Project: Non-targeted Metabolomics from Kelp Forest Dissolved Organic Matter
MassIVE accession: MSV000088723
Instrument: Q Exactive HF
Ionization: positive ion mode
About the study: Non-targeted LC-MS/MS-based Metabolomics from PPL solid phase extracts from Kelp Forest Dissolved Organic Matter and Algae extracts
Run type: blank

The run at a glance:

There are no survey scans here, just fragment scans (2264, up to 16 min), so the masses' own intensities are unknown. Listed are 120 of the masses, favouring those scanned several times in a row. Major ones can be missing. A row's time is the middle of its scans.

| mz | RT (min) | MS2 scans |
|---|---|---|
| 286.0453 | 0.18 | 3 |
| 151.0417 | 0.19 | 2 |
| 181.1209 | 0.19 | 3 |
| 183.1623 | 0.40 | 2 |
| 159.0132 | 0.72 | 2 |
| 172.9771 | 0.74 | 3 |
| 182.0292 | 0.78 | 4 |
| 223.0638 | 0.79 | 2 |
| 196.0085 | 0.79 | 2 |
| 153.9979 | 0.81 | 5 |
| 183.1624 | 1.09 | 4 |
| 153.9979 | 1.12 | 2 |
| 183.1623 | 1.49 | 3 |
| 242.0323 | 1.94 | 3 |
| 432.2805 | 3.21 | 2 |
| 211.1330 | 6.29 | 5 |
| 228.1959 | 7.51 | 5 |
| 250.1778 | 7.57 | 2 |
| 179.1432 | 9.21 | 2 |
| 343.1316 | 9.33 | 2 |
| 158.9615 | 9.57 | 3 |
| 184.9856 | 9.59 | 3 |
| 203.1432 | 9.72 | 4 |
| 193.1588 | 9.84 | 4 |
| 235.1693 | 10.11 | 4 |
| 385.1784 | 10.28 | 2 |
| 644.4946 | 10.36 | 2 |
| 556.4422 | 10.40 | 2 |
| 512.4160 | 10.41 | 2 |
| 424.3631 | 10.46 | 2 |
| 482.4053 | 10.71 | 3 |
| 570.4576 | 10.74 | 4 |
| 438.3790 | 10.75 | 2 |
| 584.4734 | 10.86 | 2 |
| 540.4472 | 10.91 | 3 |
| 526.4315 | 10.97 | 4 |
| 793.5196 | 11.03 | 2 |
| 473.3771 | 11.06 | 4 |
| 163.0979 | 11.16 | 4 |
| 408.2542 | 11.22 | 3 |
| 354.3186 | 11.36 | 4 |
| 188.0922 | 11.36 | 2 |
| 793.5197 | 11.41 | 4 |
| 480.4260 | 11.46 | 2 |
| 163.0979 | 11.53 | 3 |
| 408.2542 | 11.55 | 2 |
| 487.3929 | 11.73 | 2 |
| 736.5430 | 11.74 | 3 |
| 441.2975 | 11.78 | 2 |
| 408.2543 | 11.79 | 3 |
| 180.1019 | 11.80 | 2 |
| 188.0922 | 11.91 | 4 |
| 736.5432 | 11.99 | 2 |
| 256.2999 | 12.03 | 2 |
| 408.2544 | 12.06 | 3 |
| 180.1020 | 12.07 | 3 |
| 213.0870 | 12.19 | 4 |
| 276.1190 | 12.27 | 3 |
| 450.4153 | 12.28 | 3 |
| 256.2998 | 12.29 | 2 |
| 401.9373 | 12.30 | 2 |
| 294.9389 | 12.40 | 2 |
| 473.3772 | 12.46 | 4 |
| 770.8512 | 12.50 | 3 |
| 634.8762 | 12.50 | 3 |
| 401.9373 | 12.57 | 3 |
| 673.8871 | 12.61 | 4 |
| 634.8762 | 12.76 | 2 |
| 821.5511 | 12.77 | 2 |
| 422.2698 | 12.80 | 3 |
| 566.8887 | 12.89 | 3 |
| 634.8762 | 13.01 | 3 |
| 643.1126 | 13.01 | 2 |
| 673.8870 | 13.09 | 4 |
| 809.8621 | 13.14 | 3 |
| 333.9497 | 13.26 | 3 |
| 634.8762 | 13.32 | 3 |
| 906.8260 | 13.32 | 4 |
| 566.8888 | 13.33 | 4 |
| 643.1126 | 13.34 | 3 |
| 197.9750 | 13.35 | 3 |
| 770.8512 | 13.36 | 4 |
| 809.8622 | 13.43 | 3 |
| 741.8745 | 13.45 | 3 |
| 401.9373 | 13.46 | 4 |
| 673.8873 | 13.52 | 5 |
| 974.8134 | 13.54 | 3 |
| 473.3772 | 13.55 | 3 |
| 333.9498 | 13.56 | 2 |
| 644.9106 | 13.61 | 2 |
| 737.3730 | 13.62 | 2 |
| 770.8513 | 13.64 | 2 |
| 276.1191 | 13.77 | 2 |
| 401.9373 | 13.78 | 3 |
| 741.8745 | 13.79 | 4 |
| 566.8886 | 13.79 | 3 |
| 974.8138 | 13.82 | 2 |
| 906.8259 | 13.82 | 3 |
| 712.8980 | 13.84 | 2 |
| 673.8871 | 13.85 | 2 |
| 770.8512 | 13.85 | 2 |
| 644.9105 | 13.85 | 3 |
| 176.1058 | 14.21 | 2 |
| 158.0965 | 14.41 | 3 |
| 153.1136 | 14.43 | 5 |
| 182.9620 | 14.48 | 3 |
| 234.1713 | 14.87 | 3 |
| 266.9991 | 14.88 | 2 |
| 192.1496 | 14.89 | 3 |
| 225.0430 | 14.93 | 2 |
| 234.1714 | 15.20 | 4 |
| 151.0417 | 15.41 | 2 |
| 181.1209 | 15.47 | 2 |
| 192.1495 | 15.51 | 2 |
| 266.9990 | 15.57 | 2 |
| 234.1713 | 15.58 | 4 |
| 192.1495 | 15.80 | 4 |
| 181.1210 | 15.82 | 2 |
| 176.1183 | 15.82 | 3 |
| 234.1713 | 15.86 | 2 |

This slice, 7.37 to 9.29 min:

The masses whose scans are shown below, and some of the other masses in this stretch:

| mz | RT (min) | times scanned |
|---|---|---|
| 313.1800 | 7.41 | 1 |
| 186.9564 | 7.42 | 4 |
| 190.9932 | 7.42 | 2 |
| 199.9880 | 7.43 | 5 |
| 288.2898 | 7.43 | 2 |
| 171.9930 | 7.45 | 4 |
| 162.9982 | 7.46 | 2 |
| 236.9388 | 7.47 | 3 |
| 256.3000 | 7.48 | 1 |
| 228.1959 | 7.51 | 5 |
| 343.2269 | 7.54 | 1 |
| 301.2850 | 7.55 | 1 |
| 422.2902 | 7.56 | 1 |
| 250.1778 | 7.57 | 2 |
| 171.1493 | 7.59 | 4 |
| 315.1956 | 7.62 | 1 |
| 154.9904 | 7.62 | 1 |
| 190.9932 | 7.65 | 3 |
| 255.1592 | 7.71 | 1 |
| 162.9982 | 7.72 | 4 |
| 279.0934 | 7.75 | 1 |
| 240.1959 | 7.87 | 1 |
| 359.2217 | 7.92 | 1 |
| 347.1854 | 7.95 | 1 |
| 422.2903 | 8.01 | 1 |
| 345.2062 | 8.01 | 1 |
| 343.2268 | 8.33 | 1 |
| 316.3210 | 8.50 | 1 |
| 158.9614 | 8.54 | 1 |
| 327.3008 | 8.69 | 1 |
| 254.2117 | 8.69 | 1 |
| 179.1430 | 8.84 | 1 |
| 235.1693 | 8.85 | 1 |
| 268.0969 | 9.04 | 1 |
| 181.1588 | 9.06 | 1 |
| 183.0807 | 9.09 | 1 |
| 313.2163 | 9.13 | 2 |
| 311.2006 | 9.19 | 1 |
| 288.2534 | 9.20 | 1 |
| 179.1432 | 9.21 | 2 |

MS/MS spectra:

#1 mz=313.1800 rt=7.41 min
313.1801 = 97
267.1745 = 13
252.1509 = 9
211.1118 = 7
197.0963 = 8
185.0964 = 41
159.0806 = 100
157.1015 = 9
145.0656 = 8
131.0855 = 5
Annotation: The ion is C20H25O3+. Class: Prenol lipids.
Peaks:
- m/z 131.0855 C10H11+
- m/z 145.0656 C10H9O+
- m/z 157.1015 C12H13+
- m/z 159.0806 C11H11O+
- m/z 185.0964 C13H13O+
- m/z 197.0963 C14H13O+
- m/z 211.1118 C15H15O+
- m/z 267.1745 C19H23O+ loss of CH2O2
- m/z 313.1801 C20H25O3+ (precursor)

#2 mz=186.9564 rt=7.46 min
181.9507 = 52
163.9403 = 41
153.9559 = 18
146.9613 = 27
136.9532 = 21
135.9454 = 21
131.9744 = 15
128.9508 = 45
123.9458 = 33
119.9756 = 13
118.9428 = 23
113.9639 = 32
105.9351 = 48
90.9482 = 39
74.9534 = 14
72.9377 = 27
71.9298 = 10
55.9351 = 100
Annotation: Likely inorganic or metal-containing ion.

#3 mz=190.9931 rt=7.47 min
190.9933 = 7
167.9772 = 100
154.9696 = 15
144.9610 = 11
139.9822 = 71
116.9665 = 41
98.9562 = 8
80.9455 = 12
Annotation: Likely inorganic or metal-containing ion.

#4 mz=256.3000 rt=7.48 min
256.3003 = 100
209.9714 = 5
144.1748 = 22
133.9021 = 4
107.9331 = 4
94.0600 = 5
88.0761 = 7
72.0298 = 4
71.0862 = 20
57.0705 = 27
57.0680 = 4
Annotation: The ion is C17H38N+. Class: Organonitrogen compounds.
Peaks:
- m/z 57.0705 C4H9+
- m/z 71.0862 C5H11+
- m/z 144.1748 C9H22N+
- m/z 256.3003 C17H38N+ (precursor)

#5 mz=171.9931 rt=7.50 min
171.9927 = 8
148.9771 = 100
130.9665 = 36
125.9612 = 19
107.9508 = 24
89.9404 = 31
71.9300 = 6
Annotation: Likely inorganic or metal-containing ion.

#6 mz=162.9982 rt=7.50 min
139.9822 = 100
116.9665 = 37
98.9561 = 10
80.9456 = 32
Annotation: Likely inorganic or metal-containing ion.

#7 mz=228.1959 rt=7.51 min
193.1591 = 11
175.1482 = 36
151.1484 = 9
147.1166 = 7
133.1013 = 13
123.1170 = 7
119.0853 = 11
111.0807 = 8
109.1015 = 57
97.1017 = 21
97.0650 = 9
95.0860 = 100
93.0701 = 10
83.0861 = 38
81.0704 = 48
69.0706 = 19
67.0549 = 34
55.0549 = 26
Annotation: The ion is C13H26NO2+. Class: Fatty Acyls.
Peaks:
- m/z 55.0549 C4H7+
- m/z 67.0549 C5H7+
- m/z 69.0706 C5H9+
- m/z 81.0704 C6H9+
- m/z 83.0861 C6H11+
- m/z 93.0701 C7H9+
- m/z 95.0860 C7H11+
- m/z 97.0650 C6H9O+
- m/z 97.1017 C7H13+
- m/z 109.1015 C8H13+
- m/z 111.0807 C7H11O+
- m/z 119.0853 C9H11+
- m/z 123.1170 C9H15+
- m/z 133.1013 C10H13+
- m/z 147.1166 C11H15+
- m/z 151.1484 C11H19+ loss of C2H7NO2
- m/z 175.1482 C13H19+ loss of 2 H2O + NH3
- m/z 193.1591 C13H21O+ loss of H2O + NH3

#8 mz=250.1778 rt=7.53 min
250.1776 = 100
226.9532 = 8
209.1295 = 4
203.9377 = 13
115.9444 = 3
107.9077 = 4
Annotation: The ion is C13H25NNaO2+. Another ion of the same compound would help confirm this.

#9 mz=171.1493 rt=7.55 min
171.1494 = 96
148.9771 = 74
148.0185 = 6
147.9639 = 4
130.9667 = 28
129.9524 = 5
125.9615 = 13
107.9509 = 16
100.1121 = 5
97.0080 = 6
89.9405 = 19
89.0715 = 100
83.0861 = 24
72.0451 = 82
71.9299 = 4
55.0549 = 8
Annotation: [M+H]+ of C9H18N2O; best candidate, uncertain: 3-Cyclohexyl-1,1-dimethylurea, CN(C)C(=O)NC1CCCCC1.
Peaks:
- m/z 55.0549 C4H7+
- m/z 72.0451 C3H6NO+ loss of C6H13N
- m/z 83.0861 C6H11+ loss of C3H8N2O
- m/z 89.0715 C3H9N2O+ loss of C6H10
- m/z 100.1121 C6H14N+ loss of C3H5NO
- m/z 171.1494 C9H19N2O+ (precursor)
Possible structures for C9H18N2O [M+H]+ (probability):
- 3-Cyclohexyl-1,1-dimethylurea, CN(C)C(=O)NC1CCCCC1: 0.60
- none of these: 0.40

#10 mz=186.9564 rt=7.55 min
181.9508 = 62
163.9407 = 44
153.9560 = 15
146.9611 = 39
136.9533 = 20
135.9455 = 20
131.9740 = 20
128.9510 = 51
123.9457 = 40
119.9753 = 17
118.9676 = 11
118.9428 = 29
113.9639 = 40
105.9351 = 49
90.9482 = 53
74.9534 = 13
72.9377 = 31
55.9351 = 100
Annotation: Likely inorganic or metal-containing ion.

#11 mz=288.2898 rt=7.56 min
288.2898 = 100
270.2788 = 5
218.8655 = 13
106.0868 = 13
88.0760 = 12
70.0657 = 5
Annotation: C17H38NO2+; most likely C17H37NO2 as [M+H]+. No structure assigned.
Peaks:
- m/z 70.0657 C4H8N+
- m/z 88.0760 C4H10NO+
- m/z 106.0868 C4H12NO2+
- m/z 288.2898 C17H38NO2+ (precursor)
Possible structures for C17H34O2 [M+NH4]+ (probability):
- FA 17:0, CCCCCCCCCCCCCCCCC(=O)O: 0.17
- Methyl hexadecanoate, CCCCCCCCCCCCCCCC(=O)OC: 0.12
- none of these: 0.71

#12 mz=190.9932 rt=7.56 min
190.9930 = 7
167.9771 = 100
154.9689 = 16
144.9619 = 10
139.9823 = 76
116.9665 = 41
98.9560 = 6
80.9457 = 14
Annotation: Likely inorganic or metal-containing ion.

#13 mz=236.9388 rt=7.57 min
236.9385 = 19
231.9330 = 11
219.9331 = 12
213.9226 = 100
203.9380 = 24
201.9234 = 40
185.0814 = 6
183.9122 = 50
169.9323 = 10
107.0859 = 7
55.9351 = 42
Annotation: Likely inorganic or metal-containing ion.

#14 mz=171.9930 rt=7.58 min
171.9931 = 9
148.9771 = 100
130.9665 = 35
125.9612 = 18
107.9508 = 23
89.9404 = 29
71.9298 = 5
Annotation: Likely inorganic or metal-containing ion.

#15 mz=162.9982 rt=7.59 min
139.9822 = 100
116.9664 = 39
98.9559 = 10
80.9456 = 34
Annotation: Likely inorganic or metal-containing ion.

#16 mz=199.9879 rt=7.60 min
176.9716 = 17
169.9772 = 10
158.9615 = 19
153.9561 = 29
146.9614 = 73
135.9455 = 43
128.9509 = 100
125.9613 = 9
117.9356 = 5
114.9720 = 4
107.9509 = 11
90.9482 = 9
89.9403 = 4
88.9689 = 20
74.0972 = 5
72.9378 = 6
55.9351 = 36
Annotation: Likely inorganic or metal-containing ion.

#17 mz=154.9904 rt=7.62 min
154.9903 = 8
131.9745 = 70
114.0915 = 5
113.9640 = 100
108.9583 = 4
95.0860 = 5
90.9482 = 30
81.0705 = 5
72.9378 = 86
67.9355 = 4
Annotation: Likely inorganic or metal-containing ion.

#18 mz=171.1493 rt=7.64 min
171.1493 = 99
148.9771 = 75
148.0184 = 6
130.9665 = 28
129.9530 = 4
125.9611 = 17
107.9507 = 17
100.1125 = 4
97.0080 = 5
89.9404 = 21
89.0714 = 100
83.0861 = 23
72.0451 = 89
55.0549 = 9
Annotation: [M+H]+ of C9H18N2O; best candidate, uncertain: 3-Cyclohexyl-1,1-dimethylurea, CN(C)C(=O)NC1CCCCC1.
Peaks:
- m/z 55.0549 C4H7+
- m/z 72.0451 C3H6NO+ loss of C6H13N
- m/z 83.0861 C6H11+ loss of C3H8N2O
- m/z 89.0714 C3H9N2O+ loss of C6H10
- m/z 100.1125 C6H14N+ loss of C3H5NO
- m/z 171.1493 C9H19N2O+ (precursor)
Possible structures for C9H18N2O [M+H]+ (probability):
- 3-Cyclohexyl-1,1-dimethylurea, CN(C)C(=O)NC1CCCCC1: 0.60
- none of these: 0.40

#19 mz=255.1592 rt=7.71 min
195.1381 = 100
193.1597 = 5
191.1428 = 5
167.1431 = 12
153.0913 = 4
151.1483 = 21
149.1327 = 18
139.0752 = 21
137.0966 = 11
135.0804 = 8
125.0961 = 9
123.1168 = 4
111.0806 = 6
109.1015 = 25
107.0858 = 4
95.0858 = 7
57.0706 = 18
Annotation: C14H23O4+; most likely C14H22O4 as [M+H]+. No structure assigned.
Peaks:
- m/z 57.0706 C4H9+
- m/z 95.0858 C7H11+
- m/z 107.0858 C8H11+
- m/z 109.1015 C8H13+
- m/z 111.0806 C7H11O+
- m/z 123.1168 C9H15+
- m/z 125.0961 C8H13O+
- m/z 135.0804 C9H11O+
- m/z 137.0966 C9H13O+
- m/z 139.0752 C8H11O2+
- m/z 149.1327 C11H17+
- m/z 151.1483 C11H19+
- m/z 153.0913 C9H13O2+
- m/z 167.1431 C11H19O+ loss of C3H4O3
- m/z 191.1428 C13H19O+ loss of CH2O2 + H2O
- m/z 193.1597 C13H21O+ loss of CH2O3
- m/z 195.1381 C12H19O2+ loss of C2H4O2

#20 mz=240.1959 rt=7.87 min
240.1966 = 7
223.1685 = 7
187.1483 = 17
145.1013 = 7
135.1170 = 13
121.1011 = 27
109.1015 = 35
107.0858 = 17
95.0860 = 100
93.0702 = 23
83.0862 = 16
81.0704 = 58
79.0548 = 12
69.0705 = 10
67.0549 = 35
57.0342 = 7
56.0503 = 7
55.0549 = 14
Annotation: The ion is C14H26NO2+.
Peaks:
- m/z 55.0549 C4H7+
- m/z 57.0342 C3H5O+
- m/z 67.0549 C5H7+
- m/z 69.0705 C5H9+
- m/z 79.0548 C6H7+
- m/z 81.0704 C6H9+
- m/z 83.0862 C6H11+
- m/z 93.0702 C7H9+
- m/z 95.0860 C7H11+
- m/z 107.0858 C8H11+
- m/z 109.1015 C8H13+
- m/z 121.1011 C9H13+
- m/z 135.1170 C10H15+
- m/z 145.1013 C11H13+
- m/z 187.1483 C14H19+ loss of 2 H2O + NH3
- m/z 240.1966 C14H26NO2+ (precursor)

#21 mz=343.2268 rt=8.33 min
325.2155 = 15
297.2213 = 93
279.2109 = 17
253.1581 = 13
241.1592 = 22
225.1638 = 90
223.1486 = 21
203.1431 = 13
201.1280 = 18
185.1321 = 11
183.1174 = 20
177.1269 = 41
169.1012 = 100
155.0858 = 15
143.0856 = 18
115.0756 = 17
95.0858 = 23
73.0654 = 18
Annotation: The ion is C22H31O3+.
Peaks:
- m/z 73.0654 C4H9O+
- m/z 95.0858 C7H11+
- m/z 115.0756 C6H11O2+
- m/z 143.0856 C11H11+
- m/z 155.0858 C12H11+
- m/z 169.1012 C13H13+
- m/z 177.1269 C12H17O+
- m/z 183.1174 C14H15+
- m/z 185.1321 C14H17+
- m/z 201.1280 C14H17O+
- m/z 203.1431 C14H19O+
- m/z 223.1486 C17H19+
- m/z 225.1638 C17H21+
- m/z 241.1592 C17H21O+
- m/z 279.2109 C21H27+ loss of CH2O2 + H2O
- m/z 297.2213 C21H29O+ loss of CH2O2

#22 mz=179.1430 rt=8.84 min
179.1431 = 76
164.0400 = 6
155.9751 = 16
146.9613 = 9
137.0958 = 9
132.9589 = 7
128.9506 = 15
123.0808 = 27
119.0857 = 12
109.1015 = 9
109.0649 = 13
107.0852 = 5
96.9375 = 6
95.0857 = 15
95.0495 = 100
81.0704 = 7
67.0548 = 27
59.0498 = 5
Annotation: The ion is C12H19O+.
Peaks:
- m/z 59.0498 C3H7O+
- m/z 67.0548 C5H7+
- m/z 81.0704 C6H9+ loss of C6H10O
- m/z 95.0495 C6H7O+ loss of C6H12
- m/z 95.0857 C7H11+ loss of C5H8O
- m/z 107.0852 C8H11+ loss of C4H8O
- m/z 109.0649 C7H9O+ loss of C5H10
- m/z 109.1015 C8H13+ loss of C4H6O
- m/z 119.0857 C9H11+ loss of C3H8O
- m/z 123.0808 C8H11O+ loss of C4H8
- m/z 137.0958 C9H13O+ loss of C3H6
- m/z 179.1431 C12H19O+ (precursor)

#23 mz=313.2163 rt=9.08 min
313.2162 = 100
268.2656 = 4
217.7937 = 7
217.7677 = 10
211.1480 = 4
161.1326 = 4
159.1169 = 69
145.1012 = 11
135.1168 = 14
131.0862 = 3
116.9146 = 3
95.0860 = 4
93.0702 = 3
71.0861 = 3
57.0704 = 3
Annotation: The ion is C21H29O2+.
Peaks:
- m/z 57.0704 C4H9+
- m/z 71.0861 C5H11+
- m/z 93.0702 C7H9+
- m/z 95.0860 C7H11+
- m/z 131.0862 C10H11+
- m/z 135.1168 C10H15+
- m/z 145.1012 C11H13+
- m/z 159.1169 C12H15+
- m/z 161.1326 C12H17+
- m/z 211.1480 C16H19+
- m/z 313.2162 C21H29O2+ (precursor)

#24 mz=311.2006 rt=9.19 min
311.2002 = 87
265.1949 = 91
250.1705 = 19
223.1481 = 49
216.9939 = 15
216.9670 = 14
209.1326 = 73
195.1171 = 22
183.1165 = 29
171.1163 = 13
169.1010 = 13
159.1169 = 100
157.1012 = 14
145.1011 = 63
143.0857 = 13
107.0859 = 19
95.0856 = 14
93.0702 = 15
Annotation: The ion is C21H27O2+.
Peaks:
- m/z 93.0702 C7H9+
- m/z 95.0856 C7H11+
- m/z 107.0859 C8H11+
- m/z 143.0857 C11H11+
- m/z 145.1011 C11H13+
- m/z 157.1012 C12H13+
- m/z 159.1169 C12H15+
- m/z 169.1010 C13H13+
- m/z 183.1165 C14H15+
- m/z 195.1171 C15H15+
- m/z 209.1326 C16H17+
- m/z 223.1481 C17H19+ loss of C4H8O2
- m/z 265.1949 C20H25+ loss of CH2O2
- m/z 311.2002 C21H27O2+ (precursor)

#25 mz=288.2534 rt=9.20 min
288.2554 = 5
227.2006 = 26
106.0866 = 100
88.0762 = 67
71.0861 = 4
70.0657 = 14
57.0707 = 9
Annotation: Putatively Lauryl diethanolamide (C16H33NO3, [M+H]+): CCCCCCCCCCCC(=O)N(CCO)CCO Branching and double-bond position are not determined by this spectrum. (Lipids and lipid-like molecules / Fatty Acyls).
Peaks:
- m/z 57.0707 C4H9+
- m/z 70.0657 C4H8N+
- m/z 71.0861 C5H11+
- m/z 88.0762 C4H10NO+
- m/z 106.0866 C4H12NO2+
- m/z 227.2006 C14H27O2+ loss of C2H7NO
- m/z 288.2554 C16H34NO3+ (precursor)

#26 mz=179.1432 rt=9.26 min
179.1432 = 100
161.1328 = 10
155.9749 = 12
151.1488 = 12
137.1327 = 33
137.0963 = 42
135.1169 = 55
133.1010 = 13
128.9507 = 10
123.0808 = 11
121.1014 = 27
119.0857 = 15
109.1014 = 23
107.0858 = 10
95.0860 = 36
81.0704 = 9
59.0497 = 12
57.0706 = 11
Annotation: C12H19O+; most likely C12H18O as [M+H]+. No structure assigned.
Peaks:
- m/z 57.0706 C4H9+
- m/z 59.0497 C3H7O+
- m/z 81.0704 C6H9+ loss of C6H10O
- m/z 95.0860 C7H11+ loss of C5H8O
- m/z 107.0858 C8H11+ loss of C4H8O
- m/z 109.1014 C8H13+ loss of C4H6O
- m/z 119.0857 C9H11+ loss of C3H8O
- m/z 121.1014 C9H13+ loss of C3H6O
- m/z 123.0808 C8H11O+ loss of C4H8
- m/z 133.1010 C10H13+ loss of C2H6O
- m/z 135.1169 C10H15+ loss of C2H4O
- m/z 137.0963 C9H13O+ loss of C3H6
- m/z 137.1327 C10H17+ loss of C2H2O
- m/z 151.1488 C11H19+ loss of CO
- m/z 161.1328 C12H17+ loss of H2O
- m/z 179.1432 C12H19O+ (precursor)

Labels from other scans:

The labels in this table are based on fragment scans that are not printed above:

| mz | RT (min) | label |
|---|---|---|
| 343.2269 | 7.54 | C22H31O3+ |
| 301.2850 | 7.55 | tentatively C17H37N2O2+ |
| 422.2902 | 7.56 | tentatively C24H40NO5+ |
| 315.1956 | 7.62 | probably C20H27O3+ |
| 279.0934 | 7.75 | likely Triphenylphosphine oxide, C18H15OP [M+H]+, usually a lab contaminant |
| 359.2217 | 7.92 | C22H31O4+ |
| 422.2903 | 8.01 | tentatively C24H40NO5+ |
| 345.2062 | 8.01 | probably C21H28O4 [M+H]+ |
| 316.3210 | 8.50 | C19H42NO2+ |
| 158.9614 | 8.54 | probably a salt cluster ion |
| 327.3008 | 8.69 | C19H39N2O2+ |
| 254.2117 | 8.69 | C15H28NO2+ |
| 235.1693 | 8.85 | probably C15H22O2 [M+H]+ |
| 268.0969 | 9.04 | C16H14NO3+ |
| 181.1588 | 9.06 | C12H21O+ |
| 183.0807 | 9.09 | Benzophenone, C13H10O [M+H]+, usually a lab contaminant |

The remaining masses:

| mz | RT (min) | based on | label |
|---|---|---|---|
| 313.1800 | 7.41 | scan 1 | C20H25O3+ |
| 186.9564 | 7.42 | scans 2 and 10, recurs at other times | probably an inorganic or metal-containing ion (perhaps background, or a peak's tail) |
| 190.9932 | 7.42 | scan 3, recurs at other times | probably an inorganic or metal-containing ion (perhaps background, or a peak's tail) |
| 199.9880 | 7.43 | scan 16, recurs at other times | probably an inorganic or metal-containing ion (perhaps background, or a peak's tail) |
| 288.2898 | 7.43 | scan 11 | probably C17H37NO2 [M+H]+ |
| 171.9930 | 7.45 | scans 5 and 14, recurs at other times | probably an inorganic or metal-containing ion (perhaps background, or a peak's tail) |
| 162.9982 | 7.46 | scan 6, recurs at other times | probably an inorganic or metal-containing ion (perhaps background, or a peak's tail) |
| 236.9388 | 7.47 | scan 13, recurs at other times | probably an inorganic or metal-containing ion (perhaps background, or a peak's tail) |
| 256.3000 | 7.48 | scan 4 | C17H38N+ |
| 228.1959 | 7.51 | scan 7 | C13H26NO2+ |
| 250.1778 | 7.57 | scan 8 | probably C13H25NNaO2+ |
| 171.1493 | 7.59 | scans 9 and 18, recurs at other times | tentatively 3-Cyclohexyl-1,1-dimethylurea, C9H18N2O [M+H]+ (perhaps background, or a peak's tail) |
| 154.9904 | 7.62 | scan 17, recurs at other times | probably an inorganic or metal-containing ion (perhaps background, or a peak's tail) |
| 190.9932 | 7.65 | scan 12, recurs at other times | probably an inorganic or metal-containing ion (perhaps background, or a peak's tail) |
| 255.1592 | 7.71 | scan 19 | probably C14H22O4 [M+H]+ |
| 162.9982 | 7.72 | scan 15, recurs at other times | probably an inorganic or metal-containing ion (perhaps background, or a peak's tail) |
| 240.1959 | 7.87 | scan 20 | C14H26NO2+ |
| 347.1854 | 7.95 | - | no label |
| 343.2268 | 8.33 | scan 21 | C22H31O3+ |
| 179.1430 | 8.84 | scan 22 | C12H19O+ |
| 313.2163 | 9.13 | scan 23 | C21H29O2+ |
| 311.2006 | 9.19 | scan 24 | C21H27O2+ |
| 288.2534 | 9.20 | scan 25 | putatively Lauryl diethanolamide or an isomer, C16H33NO3 [M+H]+, usually a lab contaminant |
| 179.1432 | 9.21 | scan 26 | probably C12H18O [M+H]+ |